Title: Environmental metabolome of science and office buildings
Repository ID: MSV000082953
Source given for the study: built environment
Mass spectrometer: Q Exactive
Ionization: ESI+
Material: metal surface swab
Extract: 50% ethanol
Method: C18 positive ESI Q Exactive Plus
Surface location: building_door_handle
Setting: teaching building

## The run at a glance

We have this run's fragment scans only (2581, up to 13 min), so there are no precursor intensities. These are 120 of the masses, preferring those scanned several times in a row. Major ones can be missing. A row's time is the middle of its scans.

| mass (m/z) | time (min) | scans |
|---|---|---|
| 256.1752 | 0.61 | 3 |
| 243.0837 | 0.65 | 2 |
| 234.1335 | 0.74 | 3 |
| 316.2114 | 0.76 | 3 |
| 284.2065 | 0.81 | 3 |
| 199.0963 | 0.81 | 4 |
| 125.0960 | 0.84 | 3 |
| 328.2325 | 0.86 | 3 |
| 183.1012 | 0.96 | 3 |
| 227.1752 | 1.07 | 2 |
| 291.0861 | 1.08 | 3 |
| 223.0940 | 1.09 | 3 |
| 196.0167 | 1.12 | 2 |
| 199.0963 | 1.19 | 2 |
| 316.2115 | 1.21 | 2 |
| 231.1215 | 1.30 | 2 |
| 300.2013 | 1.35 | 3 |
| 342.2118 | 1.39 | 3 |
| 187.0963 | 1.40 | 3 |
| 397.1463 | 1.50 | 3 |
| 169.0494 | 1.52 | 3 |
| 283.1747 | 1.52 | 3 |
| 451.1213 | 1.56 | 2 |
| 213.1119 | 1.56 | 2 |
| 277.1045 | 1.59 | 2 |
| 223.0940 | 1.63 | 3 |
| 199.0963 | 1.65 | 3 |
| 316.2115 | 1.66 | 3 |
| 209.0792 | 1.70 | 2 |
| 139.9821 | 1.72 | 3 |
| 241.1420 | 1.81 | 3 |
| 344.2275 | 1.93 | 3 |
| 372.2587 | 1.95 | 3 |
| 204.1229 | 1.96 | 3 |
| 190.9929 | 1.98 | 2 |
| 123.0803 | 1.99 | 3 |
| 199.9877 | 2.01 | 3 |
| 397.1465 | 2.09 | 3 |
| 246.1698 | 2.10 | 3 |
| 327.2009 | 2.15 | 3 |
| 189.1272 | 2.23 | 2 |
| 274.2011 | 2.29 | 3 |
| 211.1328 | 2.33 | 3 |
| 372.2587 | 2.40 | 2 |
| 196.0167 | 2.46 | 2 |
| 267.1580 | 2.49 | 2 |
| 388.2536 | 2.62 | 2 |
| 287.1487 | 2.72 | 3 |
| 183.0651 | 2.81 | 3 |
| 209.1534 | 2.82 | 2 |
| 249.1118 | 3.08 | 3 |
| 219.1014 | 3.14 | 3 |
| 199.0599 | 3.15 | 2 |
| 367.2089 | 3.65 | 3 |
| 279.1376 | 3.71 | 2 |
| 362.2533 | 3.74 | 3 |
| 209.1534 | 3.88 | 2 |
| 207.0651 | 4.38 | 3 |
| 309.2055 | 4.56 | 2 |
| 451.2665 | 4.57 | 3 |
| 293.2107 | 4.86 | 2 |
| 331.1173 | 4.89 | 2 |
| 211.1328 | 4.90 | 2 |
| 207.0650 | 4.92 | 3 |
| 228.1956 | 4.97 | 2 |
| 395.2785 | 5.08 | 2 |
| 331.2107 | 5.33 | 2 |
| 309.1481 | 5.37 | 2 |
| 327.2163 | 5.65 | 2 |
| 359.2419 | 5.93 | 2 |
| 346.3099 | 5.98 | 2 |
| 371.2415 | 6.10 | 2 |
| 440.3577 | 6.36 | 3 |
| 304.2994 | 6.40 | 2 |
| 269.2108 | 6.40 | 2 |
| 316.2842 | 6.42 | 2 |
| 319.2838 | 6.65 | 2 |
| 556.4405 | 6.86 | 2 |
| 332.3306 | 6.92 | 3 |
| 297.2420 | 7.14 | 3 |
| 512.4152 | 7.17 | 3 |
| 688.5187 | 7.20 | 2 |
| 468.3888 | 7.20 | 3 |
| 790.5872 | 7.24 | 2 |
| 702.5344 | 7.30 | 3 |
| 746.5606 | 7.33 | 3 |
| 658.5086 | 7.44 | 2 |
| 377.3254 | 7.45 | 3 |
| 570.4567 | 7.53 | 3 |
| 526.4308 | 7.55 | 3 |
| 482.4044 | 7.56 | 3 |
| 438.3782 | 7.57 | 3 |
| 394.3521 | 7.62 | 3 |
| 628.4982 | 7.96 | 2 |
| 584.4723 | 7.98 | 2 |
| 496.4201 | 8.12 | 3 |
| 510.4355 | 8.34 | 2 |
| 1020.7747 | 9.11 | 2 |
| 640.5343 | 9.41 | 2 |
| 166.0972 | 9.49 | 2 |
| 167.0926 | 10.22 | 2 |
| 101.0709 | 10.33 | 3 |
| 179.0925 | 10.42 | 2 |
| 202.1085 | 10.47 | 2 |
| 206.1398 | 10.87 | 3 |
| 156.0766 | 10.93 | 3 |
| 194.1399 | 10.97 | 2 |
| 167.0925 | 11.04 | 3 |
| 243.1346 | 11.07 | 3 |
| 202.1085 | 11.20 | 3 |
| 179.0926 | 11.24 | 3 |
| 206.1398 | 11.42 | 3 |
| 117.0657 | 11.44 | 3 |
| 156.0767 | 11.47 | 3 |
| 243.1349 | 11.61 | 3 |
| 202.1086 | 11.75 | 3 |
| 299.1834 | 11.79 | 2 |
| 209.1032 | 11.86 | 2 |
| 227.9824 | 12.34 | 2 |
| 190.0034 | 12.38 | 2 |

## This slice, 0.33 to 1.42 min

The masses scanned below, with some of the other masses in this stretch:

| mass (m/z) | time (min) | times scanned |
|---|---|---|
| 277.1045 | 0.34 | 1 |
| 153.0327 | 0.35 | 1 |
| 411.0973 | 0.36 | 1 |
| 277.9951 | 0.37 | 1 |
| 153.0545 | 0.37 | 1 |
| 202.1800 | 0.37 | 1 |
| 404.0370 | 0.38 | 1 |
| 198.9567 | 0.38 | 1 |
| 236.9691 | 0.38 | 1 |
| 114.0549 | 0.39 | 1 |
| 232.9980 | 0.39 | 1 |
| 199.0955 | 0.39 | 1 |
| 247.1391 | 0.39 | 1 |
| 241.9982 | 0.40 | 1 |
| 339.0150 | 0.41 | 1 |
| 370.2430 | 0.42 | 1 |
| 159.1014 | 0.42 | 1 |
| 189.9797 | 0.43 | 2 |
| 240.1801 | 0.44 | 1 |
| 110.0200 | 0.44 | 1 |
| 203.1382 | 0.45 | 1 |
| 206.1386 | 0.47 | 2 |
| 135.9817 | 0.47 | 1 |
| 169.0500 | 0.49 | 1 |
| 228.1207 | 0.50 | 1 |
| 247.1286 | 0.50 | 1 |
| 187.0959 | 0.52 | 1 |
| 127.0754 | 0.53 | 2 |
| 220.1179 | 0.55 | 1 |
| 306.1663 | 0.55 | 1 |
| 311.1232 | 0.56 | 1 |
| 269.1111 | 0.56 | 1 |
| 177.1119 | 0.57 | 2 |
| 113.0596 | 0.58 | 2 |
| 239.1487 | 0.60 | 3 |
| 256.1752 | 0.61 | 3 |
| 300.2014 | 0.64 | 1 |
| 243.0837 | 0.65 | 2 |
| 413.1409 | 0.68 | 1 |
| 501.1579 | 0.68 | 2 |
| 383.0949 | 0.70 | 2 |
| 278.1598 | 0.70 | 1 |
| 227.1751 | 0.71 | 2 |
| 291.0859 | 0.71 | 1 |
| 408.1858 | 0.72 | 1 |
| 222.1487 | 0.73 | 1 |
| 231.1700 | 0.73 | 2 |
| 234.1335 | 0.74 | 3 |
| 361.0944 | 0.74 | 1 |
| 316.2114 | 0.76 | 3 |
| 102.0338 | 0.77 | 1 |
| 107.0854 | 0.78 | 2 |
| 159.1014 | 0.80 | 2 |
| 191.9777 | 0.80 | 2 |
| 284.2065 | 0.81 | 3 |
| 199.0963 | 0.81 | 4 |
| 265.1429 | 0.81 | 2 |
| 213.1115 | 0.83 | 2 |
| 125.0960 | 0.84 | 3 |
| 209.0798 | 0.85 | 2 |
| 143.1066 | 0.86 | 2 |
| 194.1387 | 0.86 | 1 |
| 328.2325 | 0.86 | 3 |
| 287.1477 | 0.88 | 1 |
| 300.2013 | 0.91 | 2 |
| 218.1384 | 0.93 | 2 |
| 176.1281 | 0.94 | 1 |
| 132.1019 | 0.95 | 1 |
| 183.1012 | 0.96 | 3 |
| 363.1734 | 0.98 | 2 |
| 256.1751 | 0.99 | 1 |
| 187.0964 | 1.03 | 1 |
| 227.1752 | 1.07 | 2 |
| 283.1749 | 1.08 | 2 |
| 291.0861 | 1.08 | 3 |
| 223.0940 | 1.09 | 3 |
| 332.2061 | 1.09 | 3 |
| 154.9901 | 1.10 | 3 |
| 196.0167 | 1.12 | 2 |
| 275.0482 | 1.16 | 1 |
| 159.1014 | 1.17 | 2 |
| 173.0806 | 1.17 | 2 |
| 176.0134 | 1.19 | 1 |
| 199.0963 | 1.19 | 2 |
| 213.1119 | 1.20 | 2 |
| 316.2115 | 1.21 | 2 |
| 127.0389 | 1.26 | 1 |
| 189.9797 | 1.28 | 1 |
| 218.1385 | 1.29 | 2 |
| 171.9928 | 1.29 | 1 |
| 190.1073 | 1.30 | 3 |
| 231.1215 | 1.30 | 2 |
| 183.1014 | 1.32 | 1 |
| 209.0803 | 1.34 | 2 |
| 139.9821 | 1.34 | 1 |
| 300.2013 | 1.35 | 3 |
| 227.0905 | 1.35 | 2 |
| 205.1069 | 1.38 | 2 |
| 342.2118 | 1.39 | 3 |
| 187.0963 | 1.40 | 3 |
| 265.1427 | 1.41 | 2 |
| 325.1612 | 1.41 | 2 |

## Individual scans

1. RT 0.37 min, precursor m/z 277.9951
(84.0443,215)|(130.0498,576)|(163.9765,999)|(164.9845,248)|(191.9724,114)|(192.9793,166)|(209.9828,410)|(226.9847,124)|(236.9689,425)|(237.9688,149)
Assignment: Reads as inorganic or metal-containing ion. (p = 0.80)

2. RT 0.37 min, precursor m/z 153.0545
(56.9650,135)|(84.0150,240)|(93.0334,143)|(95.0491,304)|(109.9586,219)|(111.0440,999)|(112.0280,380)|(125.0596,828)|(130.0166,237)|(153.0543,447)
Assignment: The ion is C8H9O3+. (p = 1.00).
Fragment ions: 93.0334 C6H5O+ (loss of C2H4O2) | 95.0491 C6H7O+ (loss of C2H2O2) | 111.0440 C6H7O2+ (loss of C2H2O) | 125.0596 C7H9O2+ (loss of CO) | 153.0543 precursor

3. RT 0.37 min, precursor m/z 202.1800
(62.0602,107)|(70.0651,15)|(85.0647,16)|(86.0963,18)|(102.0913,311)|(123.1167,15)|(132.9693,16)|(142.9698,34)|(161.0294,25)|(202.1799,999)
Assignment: Likely 4-Hydroxy-1-(2-hydroxyethyl)-2,2,6,6-tetramethylpiperidine, CC1(C)CC(O)CC(C)(C)N1CCO (C11H23NO2, [M+H]+). (p = 0.75).
Possible structures for C11H23NO2 [M+H]+ (probability): 4-Hydroxy-1-(2-hydroxyethyl)-2,2,6,6-tetramethylpiperidine, CC1(C)CC(O)CC(C)(C)N1CCO 75% | 1-(2-hydroxyethyl)-2,2,5,6-tetramethylpiperidin-4-ol, CC1C(O)CC(C)(C)N(CCO)C1C 4% | 1-(2-hydroxyethyl)-2,2,5,5-tetramethylpiperidin-4-ol, CC1(C)CN(CCO)C(C)(C)CC1O 4% | not listed 17%
Fragment ions: 62.0602 C2H8NO+ | 70.0651 C4H8N+ | 85.0647 C5H9O+ | 86.0963 C5H12N+ | 102.0913 C5H12NO+ | 123.1167 C9H15+ | 202.1799 precursor

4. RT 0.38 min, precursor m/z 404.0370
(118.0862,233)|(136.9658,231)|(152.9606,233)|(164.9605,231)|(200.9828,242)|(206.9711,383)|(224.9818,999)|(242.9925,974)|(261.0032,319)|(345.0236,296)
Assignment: Reads as inorganic or metal-containing ion. (p = 0.80)

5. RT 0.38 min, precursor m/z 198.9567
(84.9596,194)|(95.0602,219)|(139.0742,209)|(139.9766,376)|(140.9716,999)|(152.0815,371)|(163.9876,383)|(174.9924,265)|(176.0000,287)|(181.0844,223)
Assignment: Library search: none. No formula scored well.

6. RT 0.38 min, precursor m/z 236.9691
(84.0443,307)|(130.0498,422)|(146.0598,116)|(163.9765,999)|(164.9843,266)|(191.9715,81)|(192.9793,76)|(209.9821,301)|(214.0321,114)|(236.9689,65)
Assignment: Reads as iron adduct ion (FeC5H9O7+). (p = 0.73)

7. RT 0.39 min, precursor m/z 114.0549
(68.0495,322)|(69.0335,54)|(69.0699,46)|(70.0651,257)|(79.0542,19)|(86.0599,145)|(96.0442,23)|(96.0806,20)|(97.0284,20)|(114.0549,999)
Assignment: The ion is C5H8NO2+. (p = 1.00).
Fragment ions: 68.0495 C4H6N+ (loss of CH2O2) | 69.0335 C4H5O+ (loss of CH3NO) | 70.0651 C4H8N+ (loss of CO2) | 86.0599 C4H8NO+ (loss of CO) | 96.0442 C5H6NO+ (loss of H2O) | 97.0284 C5H5O2+ (loss of NH3) | 114.0549 precursor

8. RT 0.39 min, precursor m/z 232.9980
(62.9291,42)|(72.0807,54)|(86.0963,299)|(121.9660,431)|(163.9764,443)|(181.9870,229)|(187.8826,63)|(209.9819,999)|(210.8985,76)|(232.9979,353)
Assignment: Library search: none. No formula scored well.

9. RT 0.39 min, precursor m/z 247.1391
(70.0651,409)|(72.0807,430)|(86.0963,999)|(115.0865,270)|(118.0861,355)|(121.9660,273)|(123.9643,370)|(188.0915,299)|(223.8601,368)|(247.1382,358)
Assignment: Best ion formula, uncertain: C9H19N4O4+. A better scan would help confirm this. (p = 0.75).
Possible structures for C9H18N4O4 [M+H]+ (probability): CC(O)C(=O)NC(CCCNC(=N)N)C(=O)O (in silico) 11% | not listed 89%
Fragment ions: 70.0651 C4H8N+ | 72.0807 C4H10N+ | 86.0963 C5H12N+ | 115.0865 C5H11N2O+ | 118.0861 C5H12NO2+ | 188.0915 C8H14NO4+ (loss of CH5N3) | 247.1382 precursor

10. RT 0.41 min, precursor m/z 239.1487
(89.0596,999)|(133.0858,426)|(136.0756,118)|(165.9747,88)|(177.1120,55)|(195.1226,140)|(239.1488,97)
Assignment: The ion is C10H23O6+. Possibly formed in the source. (p = 1.00).
Fragment ions: 89.0596 C4H9O2+ | 133.0858 C6H13O3+ | 177.1120 C8H17O4+ (loss of C2H6O2) | 195.1226 C8H19O5+ (loss of C2H4O) | 239.1488 precursor

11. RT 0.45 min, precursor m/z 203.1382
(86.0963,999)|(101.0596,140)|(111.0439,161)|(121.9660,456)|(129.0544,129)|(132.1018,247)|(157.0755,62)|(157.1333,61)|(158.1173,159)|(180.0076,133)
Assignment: Best ion formula, uncertain: C9H19N2O3+. (p = 0.59).
Fragment ions: 86.0963 C5H12N+ | 101.0596 C5H9O2+ | 111.0439 C6H7O2+ | 129.0544 C6H9O3+ (loss of C3H10N2) | 132.1018 C6H14NO2+ (loss of C3H5NO) | 157.1333 C8H17N2O+ (loss of CH2O2) | 158.1173 C8H16NO2+ (loss of CH3NO)

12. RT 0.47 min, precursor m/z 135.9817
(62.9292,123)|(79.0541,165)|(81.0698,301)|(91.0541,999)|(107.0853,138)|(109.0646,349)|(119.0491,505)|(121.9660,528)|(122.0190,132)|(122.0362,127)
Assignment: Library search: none. No formula scored well.

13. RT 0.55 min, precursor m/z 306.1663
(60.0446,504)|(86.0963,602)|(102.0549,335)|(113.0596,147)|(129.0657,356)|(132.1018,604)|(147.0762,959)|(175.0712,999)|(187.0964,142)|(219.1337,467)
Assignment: Likely formula C12H23N3O6 ([M+H]+, ion C12H24N3O6+). (p = 0.98).
Possible structures for C12H23N3O6 [M+H]+ (probability): Ser-Ser-Leu, CC(C)CC(NC(=O)C(CO)NC(=O)C(N)CO)C(=O)O 49% | Ser-Ser-Ile, CCC(C)C(NC(=O)C(CO)NC(=O)C(N)CO)C(=O)O 10% | not listed 41%
Fragment ions: 60.0446 C2H6NO+ | 86.0963 C5H12N+ | 102.0549 C4H8NO2+ | 113.0596 C6H9O2+ | 129.0657 C5H9N2O2+ | 132.1018 C6H14NO2+ | 147.0762 C5H11N2O3+ | 175.0712 C6H11N2O4+ | 187.0964 C9H15O4+ | 219.1337 C9H19N2O4+ (loss of C3H5NO2)

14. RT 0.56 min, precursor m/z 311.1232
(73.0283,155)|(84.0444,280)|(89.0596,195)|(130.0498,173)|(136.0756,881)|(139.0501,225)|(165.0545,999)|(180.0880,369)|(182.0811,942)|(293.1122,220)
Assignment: Tentative: Glutamyltyrosine (C14H18N2O6, [M+H]+), NC(CCC(O)=NC(Cc1ccc(O)cc1)C(=O)O)C(=O)O, or a close isomer.
Fragment ions: 84.0444 C4H6NO+ | 130.0498 C5H8NO3+ | 136.0756 C8H10NO+ | 165.0545 C9H9O3+ | 182.0811 C9H12NO3+

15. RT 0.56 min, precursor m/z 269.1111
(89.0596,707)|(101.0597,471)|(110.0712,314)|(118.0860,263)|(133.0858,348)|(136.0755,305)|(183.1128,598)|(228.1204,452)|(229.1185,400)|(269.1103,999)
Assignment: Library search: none. No formula scored well. Low-mass fragments fit 136.0755 C8H10NO+, 133.0858 C6H13O3+, 118.0860 C5H12NO2+, 110.0712 C5H8N3+, 101.0597 C5H9O2+, 89.0596 C4H9O2+. Often a marker: 136.0755 (tyrosine immonium), 133.0858 (polyethylene glycol unit), 110.0712 (histidine immonium); isomers are possible.

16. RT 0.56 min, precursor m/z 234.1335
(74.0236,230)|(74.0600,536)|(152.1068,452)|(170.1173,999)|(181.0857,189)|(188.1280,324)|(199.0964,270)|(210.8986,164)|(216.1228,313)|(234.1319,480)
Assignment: Likely formula C10H19NO5 ([M+H]+, ion C10H20NO5+). (p = 0.98).
Fragment ions: 74.0236 C2H4NO2+ | 74.0600 C3H8NO+ | 152.1068 C9H14NO+ | 170.1173 C9H16NO2+ (loss of CH2O2 + H2O) | 181.0857 C10H13O3+ (loss of 2 H2O + NH3) | 188.1280 C9H18NO3+ (loss of CH2O2) | 199.0964 C10H15O4+ (loss of H2O + NH3) | 216.1228 C10H18NO4+ (loss of H2O) | 234.1319 precursor

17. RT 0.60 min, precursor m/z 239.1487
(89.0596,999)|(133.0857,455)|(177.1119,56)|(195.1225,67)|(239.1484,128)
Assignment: The ion is C10H23O6+. Possibly formed in the source. (p = 1.00).
Fragment ions: 89.0596 C4H9O2+ | 133.0857 C6H13O3+ | 177.1119 C8H17O4+ (loss of C2H6O2) | 195.1225 C8H19O5+ (loss of C2H4O) | 239.1484 precursor

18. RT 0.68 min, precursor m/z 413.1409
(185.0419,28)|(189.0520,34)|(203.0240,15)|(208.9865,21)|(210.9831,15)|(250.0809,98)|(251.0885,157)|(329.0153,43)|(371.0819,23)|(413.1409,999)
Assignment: Likely formula C17H26O10 ([M+Na]+, ion C17H26NaO10+). A better scan would help confirm this. (p = 0.92).
Possible structures for C17H26O10 [M+Na]+ (probability): COc1cc(CC(O)CO)cc(OC)c1OC1OC(CO)C(O)C(O)C1O 43% | not listed 57%
Fragment ions: 185.0419 C6H10NaO5+ | 189.0520 C9H10NaO3+ | 250.0809 C11H15NaO5+• | 251.0885 C11H16NaO5+ | 413.1409 precursor

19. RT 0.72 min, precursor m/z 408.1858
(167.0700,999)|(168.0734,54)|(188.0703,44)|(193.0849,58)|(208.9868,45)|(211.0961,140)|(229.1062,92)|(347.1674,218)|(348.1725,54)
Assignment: Elutes with scan 18, and together they fit one molecule, C17H26O10, as [M+Na]+ there and [M+NH4]+ here. [M+NH4]+ of C17H26O10; a weak lead is COc1cc(CC(O)CO)cc(OC)c1OC1OC(CO)C(O)C(O)C1O or something close to it. (p = 0.50).
Fragment ions: 167.0700 C9H11O3+ | 188.0703 C11H10NO2+ | 193.0849 C11H13O3+ | 211.0961 C11H15O4+ | 229.1062 C11H17O5+

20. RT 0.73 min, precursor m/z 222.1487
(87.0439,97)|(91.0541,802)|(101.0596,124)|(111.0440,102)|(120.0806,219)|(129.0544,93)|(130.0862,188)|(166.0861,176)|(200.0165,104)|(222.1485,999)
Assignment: Best ion formula, uncertain: C13H20NO2+. (p = 0.86).
Fragment ions: 87.0439 C4H7O2+ | 91.0541 C7H7+ | 101.0596 C5H9O2+ | 111.0440 C6H7O2+ | 120.0806 C8H10N+ | 130.0862 C6H12NO2+ (loss of C7H8) | 166.0861 C9H12NO2+ (loss of C4H8) | 222.1485 precursor

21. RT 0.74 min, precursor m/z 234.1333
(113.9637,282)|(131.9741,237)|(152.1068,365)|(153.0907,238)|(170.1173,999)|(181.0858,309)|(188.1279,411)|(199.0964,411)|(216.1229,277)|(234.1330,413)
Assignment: Likely formula C10H19NO5 ([M+H]+, ion C10H20NO5+). (p = 0.97).
Fragment ions: 152.1068 C9H14NO+ | 153.0907 C9H13O2+ | 170.1173 C9H16NO2+ (loss of CH2O2 + H2O) | 181.0858 C10H13O3+ (loss of 2 H2O + NH3) | 188.1279 C9H18NO3+ (loss of CH2O2) | 199.0964 C10H15O4+ (loss of H2O + NH3) | 216.1229 C10H18NO4+ (loss of H2O) | 234.1330 precursor

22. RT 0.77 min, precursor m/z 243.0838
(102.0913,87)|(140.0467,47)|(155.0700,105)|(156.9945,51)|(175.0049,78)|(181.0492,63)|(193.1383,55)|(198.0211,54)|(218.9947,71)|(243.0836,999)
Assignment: The ion is C9H16NaO6+. Another ion of the same compound would help confirm this.

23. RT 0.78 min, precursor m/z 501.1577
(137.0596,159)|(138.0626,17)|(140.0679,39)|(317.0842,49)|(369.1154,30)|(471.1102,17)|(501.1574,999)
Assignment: [M+Na]+ of C20H30O13; a weak lead is Kelampayoside A, COc1cc(OC2OC(COC3OCC(O)(CO)C3O)C(O)C(O)C2O)cc(OC)c1OC or something close to it. (p = 0.67).
Possible structures for C20H30O13 [M+Na]+ (probability): Kelampayoside A, COc1cc(OC2OC(COC3OCC(O)(CO)C3O)C(O)C(O)C2O)cc(OC)c1OC 15% | COc1cc(OC2OC(COC3OCC(O)C(O)C3O)C(O)C(O)C2O)cc(OC)c1OC 4% | not listed 81%
Fragment ions: 137.0596 C8H9O2+ | 317.0842 C11H18NaO9+ | 369.1154 C15H22NaO9+ | 471.1102 C18H24NaO13+ (loss of C2H6) | 501.1574 precursor

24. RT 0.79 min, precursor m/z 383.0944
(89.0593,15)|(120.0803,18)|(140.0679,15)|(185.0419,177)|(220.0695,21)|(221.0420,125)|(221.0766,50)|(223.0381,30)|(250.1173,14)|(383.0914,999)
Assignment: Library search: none. No formula scored well. Losses from the precursor: C6H10O5 to 221.0420. Low-mass fragments fit 120.0803 C8H10N+, 89.0593 C4H9O2+.

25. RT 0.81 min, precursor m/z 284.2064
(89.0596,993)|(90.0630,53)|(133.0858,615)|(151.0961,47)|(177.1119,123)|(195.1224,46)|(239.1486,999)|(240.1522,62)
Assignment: [M+NH4]+ of C12H26O6; best candidate, uncertain: 3,6,9,12,15-Pentaoxaheptadecan-1-ol, CCOCCOCCOCCOCCOCCO. (p = 0.55).
Possible structures for C12H26O6 [M+NH4]+ (probability): 3,6,9,12,15-Pentaoxaheptadecan-1-ol, CCOCCOCCOCCOCCOCCO 55% | not listed 45%
Fragment ions: 89.0596 C4H9O2+ | 133.0858 C6H13O3+ | 151.0961 C6H15O4+ | 195.1224 C8H19O5+ (loss of C4H11NO) | 239.1486 C10H23O6+ (loss of C2H7N)

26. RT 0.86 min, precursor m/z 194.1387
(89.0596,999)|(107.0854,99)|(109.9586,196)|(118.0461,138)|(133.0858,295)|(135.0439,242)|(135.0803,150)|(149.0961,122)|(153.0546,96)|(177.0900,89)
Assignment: The ion is C8H20NO4+. (p = 0.95).
Fragment ions: 89.0596 C4H9O2+ | 133.0858 C6H13O3+ (loss of C2H7NO)

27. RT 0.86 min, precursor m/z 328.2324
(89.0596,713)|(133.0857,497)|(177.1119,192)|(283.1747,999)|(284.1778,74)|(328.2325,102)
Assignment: [M+NH4]+ of C14H30O7; best candidate, uncertain: CCOCCOCCOCCOCCOCCOCCO. (p = 0.63).
Possible structures for C14H30O7 [M+NH4]+ (probability): CCOCCOCCOCCOCCOCCOCCO 63% | not listed 37%
Fragment ions: 89.0596 C4H9O2+ | 133.0857 C6H13O3+ | 177.1119 C8H17O4+ | 283.1747 C12H27O7+ (loss of C2H7N) | 328.2325 precursor

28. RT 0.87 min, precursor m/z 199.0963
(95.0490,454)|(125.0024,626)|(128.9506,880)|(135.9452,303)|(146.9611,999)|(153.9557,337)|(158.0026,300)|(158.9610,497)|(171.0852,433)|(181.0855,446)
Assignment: Likely formula C10H14O4 ([M+H]+, ion C10H15O4+). Much of the strong signal is not assigned to this ion.

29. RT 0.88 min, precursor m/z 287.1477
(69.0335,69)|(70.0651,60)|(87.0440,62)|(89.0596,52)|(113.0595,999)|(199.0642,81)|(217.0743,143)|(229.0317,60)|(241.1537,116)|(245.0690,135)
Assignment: [M+H]+ of C14H22O6; best candidate, uncertain: C=C(C)C(=O)OCCOCCOCCOC(=O)C(=C)C. (p = 0.52).
Possible structures for C14H22O6 [M+H]+ (probability): C=C(C)C(=O)OCCOCCOCCOC(=O)C(=C)C 52% | CC=CC(=O)OCCOCCOCCOC(=O)C=CC 3% | not listed 45%
Fragment ions: 69.0335 C4H5O+ | 87.0440 C4H7O2+ | 89.0596 C4H9O2+ | 113.0595 C6H9O2+

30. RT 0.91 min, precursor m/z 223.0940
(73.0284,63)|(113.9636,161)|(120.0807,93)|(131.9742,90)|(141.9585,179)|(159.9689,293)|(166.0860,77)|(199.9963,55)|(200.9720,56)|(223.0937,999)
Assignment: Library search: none. No formula scored well. Low-mass fragments fit 120.0807 C8H10N+, 73.0284 C3H5O2+. Often a marker: 120.0807 (phenylalanine immonium); isomers are possible.

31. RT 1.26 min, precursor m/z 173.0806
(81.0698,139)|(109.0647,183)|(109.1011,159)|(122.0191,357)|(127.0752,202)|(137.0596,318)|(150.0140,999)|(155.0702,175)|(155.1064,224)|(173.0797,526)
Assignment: The ion is C8H13O4+.

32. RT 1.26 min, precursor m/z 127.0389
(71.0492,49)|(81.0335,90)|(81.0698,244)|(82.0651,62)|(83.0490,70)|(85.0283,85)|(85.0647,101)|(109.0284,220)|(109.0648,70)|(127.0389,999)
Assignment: The ion is C6H7O3+.

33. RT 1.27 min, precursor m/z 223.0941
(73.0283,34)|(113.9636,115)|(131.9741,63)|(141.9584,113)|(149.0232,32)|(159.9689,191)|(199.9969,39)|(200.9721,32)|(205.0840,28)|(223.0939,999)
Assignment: Best ion formula, uncertain: C10H16NaO4+. The call may need more than this one scan.

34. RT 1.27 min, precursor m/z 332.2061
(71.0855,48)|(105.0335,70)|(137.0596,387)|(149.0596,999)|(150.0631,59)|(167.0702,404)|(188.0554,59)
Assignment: Likely formula C16H26O6 ([M+NH4]+, ion C16H30NO6+). A better scan would help confirm this. (p = 0.72).
Fragment ions: 71.0855 C5H11+ | 105.0335 C7H5O+ | 137.0596 C8H9O2+ | 149.0596 C9H9O2+ | 167.0702 C9H11O3+ | 188.0554 C7H10NO5+

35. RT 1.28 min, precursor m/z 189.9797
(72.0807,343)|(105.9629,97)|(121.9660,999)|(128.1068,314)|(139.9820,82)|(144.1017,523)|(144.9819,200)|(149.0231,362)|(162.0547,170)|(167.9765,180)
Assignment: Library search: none. No formula scored well.

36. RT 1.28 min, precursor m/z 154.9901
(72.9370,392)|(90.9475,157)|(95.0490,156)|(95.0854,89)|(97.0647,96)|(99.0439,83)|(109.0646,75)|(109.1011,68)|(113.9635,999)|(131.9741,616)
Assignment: Reads as inorganic or metal-containing ion. (p = 0.80)

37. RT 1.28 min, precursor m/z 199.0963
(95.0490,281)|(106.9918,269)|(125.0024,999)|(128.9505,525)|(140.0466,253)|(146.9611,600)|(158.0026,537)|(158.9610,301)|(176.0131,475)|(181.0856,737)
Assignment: Likely formula C10H14O4 ([M+H]+, ion C10H15O4+). Much of the strong signal is not assigned to this ion.

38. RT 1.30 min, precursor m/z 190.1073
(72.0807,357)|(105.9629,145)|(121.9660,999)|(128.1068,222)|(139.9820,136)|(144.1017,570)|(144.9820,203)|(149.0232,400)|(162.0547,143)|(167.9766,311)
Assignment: The ion is C8H16NO4+. Much of the strong signal is not assigned to this ion.

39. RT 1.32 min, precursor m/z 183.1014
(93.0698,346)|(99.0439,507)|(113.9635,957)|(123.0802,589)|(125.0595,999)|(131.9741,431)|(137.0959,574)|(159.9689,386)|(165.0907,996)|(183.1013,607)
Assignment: Likely formula C10H14O3 ([M+H]+, ion C10H15O3+). (p = 0.85).
Fragment ions: 93.0698 C7H9+ (loss of C3H6O3) | 99.0439 C5H7O2+ (loss of C5H8O) | 123.0802 C8H11O+ (loss of C2H4O2) | 125.0595 C7H9O2+ (loss of C3H6O) | 137.0959 C9H13O+ (loss of CH2O2) | 165.0907 C10H13O2+ (loss of H2O) | 183.1013 precursor

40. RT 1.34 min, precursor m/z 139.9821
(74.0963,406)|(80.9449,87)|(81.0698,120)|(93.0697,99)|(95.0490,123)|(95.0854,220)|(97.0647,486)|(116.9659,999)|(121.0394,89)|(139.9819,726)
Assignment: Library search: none. No formula scored well.

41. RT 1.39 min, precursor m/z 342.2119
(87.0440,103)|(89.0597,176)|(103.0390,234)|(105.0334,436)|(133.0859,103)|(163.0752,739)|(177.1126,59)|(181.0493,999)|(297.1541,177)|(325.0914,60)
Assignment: Likely formula C14H28O8 ([M+NH4]+, ion C14H32NO8+). A better scan would help confirm this. (p = 0.90).
Fragment ions: 87.0440 C4H7O2+ | 89.0597 C4H9O2+ | 103.0390 C4H7O3+ | 105.0334 C7H5O+ | 133.0859 C6H13O3+ | 163.0752 C10H11O2+ | 177.1126 C8H17O4+ | 181.0493 C9H9O4+ | 297.1541 C12H25O8+ (loss of C2H7N)

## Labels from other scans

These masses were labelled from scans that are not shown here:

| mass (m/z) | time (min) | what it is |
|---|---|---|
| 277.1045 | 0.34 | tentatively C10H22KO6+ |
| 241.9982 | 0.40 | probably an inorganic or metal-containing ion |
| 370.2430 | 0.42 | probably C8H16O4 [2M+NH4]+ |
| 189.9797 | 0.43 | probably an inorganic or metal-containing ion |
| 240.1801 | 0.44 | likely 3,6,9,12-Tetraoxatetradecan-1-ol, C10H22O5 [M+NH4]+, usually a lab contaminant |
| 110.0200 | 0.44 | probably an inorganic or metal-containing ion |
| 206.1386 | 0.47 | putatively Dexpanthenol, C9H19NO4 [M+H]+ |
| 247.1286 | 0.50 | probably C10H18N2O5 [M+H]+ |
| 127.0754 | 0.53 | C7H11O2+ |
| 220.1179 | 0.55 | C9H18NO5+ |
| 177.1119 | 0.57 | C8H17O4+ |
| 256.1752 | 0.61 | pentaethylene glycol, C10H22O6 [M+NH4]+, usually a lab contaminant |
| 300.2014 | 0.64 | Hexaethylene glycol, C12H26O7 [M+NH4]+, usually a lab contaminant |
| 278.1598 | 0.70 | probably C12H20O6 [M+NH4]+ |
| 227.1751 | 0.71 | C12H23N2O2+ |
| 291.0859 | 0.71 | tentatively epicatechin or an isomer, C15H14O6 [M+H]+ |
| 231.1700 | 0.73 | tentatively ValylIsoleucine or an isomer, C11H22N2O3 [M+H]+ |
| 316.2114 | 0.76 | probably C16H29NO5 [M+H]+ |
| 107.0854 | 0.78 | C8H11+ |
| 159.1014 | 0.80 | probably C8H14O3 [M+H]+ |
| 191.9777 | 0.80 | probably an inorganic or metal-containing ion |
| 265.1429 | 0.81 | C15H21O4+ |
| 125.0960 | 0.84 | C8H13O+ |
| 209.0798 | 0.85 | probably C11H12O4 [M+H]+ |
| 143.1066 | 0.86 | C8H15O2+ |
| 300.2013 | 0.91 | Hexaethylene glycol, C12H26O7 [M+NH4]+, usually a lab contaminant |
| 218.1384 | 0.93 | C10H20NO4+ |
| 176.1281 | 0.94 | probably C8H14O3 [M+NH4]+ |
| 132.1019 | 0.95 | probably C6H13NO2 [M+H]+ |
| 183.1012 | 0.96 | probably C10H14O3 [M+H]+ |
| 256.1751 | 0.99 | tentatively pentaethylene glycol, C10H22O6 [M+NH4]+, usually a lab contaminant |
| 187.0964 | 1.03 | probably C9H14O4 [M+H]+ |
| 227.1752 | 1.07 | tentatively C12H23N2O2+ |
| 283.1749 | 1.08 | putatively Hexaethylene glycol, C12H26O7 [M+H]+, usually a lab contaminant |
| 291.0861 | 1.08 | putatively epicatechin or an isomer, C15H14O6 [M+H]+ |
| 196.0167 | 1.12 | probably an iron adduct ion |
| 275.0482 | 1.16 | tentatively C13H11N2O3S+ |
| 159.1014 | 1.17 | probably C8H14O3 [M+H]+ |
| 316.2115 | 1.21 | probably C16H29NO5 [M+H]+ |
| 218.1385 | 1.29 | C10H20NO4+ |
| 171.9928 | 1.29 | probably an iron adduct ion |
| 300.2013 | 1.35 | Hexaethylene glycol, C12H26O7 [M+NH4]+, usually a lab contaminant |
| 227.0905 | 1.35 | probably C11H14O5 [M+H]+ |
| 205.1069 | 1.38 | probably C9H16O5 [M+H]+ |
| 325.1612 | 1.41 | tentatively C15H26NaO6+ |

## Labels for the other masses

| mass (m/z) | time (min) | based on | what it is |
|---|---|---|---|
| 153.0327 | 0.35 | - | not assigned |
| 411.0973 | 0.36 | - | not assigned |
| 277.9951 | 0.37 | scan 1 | probably an inorganic or metal-containing ion |
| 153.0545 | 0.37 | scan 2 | C8H9O3+ |
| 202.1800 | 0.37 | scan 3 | likely 4-Hydroxy-1-(2-hydroxyethyl)-2,2,6,6-tetramethylpiperidine, C11H23NO2 [M+H]+, usually a lab contaminant |
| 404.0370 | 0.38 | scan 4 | probably an inorganic or metal-containing ion |
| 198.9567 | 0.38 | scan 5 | not assigned |
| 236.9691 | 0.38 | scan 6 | probably an iron adduct ion |
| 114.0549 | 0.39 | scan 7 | C5H8NO2+ |
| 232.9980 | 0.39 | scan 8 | not assigned |
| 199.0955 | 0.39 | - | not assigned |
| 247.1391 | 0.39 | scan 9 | tentatively C9H19N4O4+ |
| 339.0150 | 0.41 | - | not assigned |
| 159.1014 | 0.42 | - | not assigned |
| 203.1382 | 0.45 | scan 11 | tentatively C9H19N2O3+ |
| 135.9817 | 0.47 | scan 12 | not assigned |
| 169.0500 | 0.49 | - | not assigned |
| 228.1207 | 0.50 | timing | probably [M+Na]+ of the molecule that gives 206.1386 (putatively Dexpanthenol) |
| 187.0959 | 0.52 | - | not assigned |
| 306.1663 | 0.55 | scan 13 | probably C12H23N3O6 [M+H]+ |
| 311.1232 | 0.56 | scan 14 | tentatively Glutamyltyrosine or an isomer, C14H18N2O6 [M+H]+ |
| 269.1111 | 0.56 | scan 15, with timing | probably [M+Na]+ of the molecule that gives 247.1286 (C10H18N2O5) |
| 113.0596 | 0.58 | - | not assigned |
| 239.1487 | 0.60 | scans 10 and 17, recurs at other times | C10H23O6+ (perhaps background, or a peak's tail) |
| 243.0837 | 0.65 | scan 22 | probably C9H16NaO6+ |
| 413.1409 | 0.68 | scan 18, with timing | probably [M+Na]+ of the molecule that gives 408.1858 (tentatively COc1cc(CC(O)CO)cc(OC)c1OC1OC(CO)C(O)C(O)C1O or an isomer) |
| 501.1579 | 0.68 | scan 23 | tentatively Kelampayoside A or an isomer, C20H30O13 [M+Na]+ |
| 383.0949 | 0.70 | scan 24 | not assigned |
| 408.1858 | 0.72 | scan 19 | tentatively COc1cc(CC(O)CO)cc(OC)c1OC1OC(CO)C(O)C(O)C1O or an isomer, C17H26O10 [M+NH4]+ |
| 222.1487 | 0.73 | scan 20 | tentatively C13H20NO2+ |
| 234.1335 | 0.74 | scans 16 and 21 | probably C10H19NO5 [M+H]+ |
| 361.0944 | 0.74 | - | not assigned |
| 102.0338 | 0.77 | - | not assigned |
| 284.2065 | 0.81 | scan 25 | tentatively 3,6,9,12,15-Pentaoxaheptadecan-1-ol, C12H26O6 [M+NH4]+, usually a lab contaminant |
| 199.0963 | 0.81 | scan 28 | probably C10H14O4 [M+H]+ (the spectrum may be mixed) |
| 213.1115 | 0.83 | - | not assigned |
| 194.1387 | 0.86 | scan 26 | C8H20NO4+ |
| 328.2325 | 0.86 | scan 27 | tentatively CCOCCOCCOCCOCCOCCOCCO, C14H30O7 [M+NH4]+, usually a lab contaminant |
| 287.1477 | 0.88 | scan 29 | tentatively C=C(C)C(=O)OCCOCCOCCOC(=O)C(=C)C, C14H22O6 [M+H]+, usually a lab contaminant |
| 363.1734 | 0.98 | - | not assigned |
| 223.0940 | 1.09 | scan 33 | tentatively C10H16NaO4+ |
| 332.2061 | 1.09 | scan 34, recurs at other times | probably C16H26O6 [M+NH4]+ (perhaps background, or a peak's tail) |
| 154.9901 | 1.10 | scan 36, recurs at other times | probably an inorganic or metal-containing ion (perhaps background, or a peak's tail) |
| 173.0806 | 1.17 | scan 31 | probably C8H13O4+ |
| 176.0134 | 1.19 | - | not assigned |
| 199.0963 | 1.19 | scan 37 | probably C10H14O4 [M+H]+ (the spectrum may be mixed) |
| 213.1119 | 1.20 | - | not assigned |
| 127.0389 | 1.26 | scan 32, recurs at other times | probably C6H7O3+ (perhaps background, or a peak's tail) |
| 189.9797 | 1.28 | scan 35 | not assigned |
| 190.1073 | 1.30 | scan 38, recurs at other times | probably C8H16NO4+ (the spectrum may be mixed) (perhaps background, or a peak's tail) |
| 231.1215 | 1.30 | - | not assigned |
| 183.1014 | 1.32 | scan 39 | probably C10H14O3 [M+H]+ |
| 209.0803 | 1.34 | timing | probably [M+H-H2O]+ of the molecule that gives 227.0905 (C11H14O5) |
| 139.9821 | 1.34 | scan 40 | not assigned |
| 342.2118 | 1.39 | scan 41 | probably C14H28O8 [M+NH4]+ |
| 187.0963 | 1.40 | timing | probably [M+H-H2O]+ of the molecule that gives 205.1069 (C9H16O5) |
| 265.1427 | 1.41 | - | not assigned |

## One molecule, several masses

- At 0.47 min, 2 masses probably come from one molecule, putatively Dexpanthenol (C9H19NO4): 206.1386 [M+H]+ and 228.1207 [M+Na]+.
- At 0.50 min, 2 masses probably come from one molecule, C10H18N2O5: 247.1286 [M+H]+ and 269.1111 [M+Na]+.
- At 0.72 min, 2 masses probably come from one molecule, tentatively COc1cc(CC(O)CO)cc(OC)c1OC1OC(CO)C(O)C(O)C1O or an isomer (C17H26O10): 408.1858 [M+NH4]+ and 413.1409 [M+Na]+.
- At 1.35 min, 2 masses probably come from one molecule, C11H14O5: 227.0905 [M+H]+ and 209.0803 [M+H-H2O]+.
- At 1.38 min, 2 masses probably come from one molecule, C9H16O5: 205.1069 [M+H]+ and 187.0963 [M+H-H2O]+.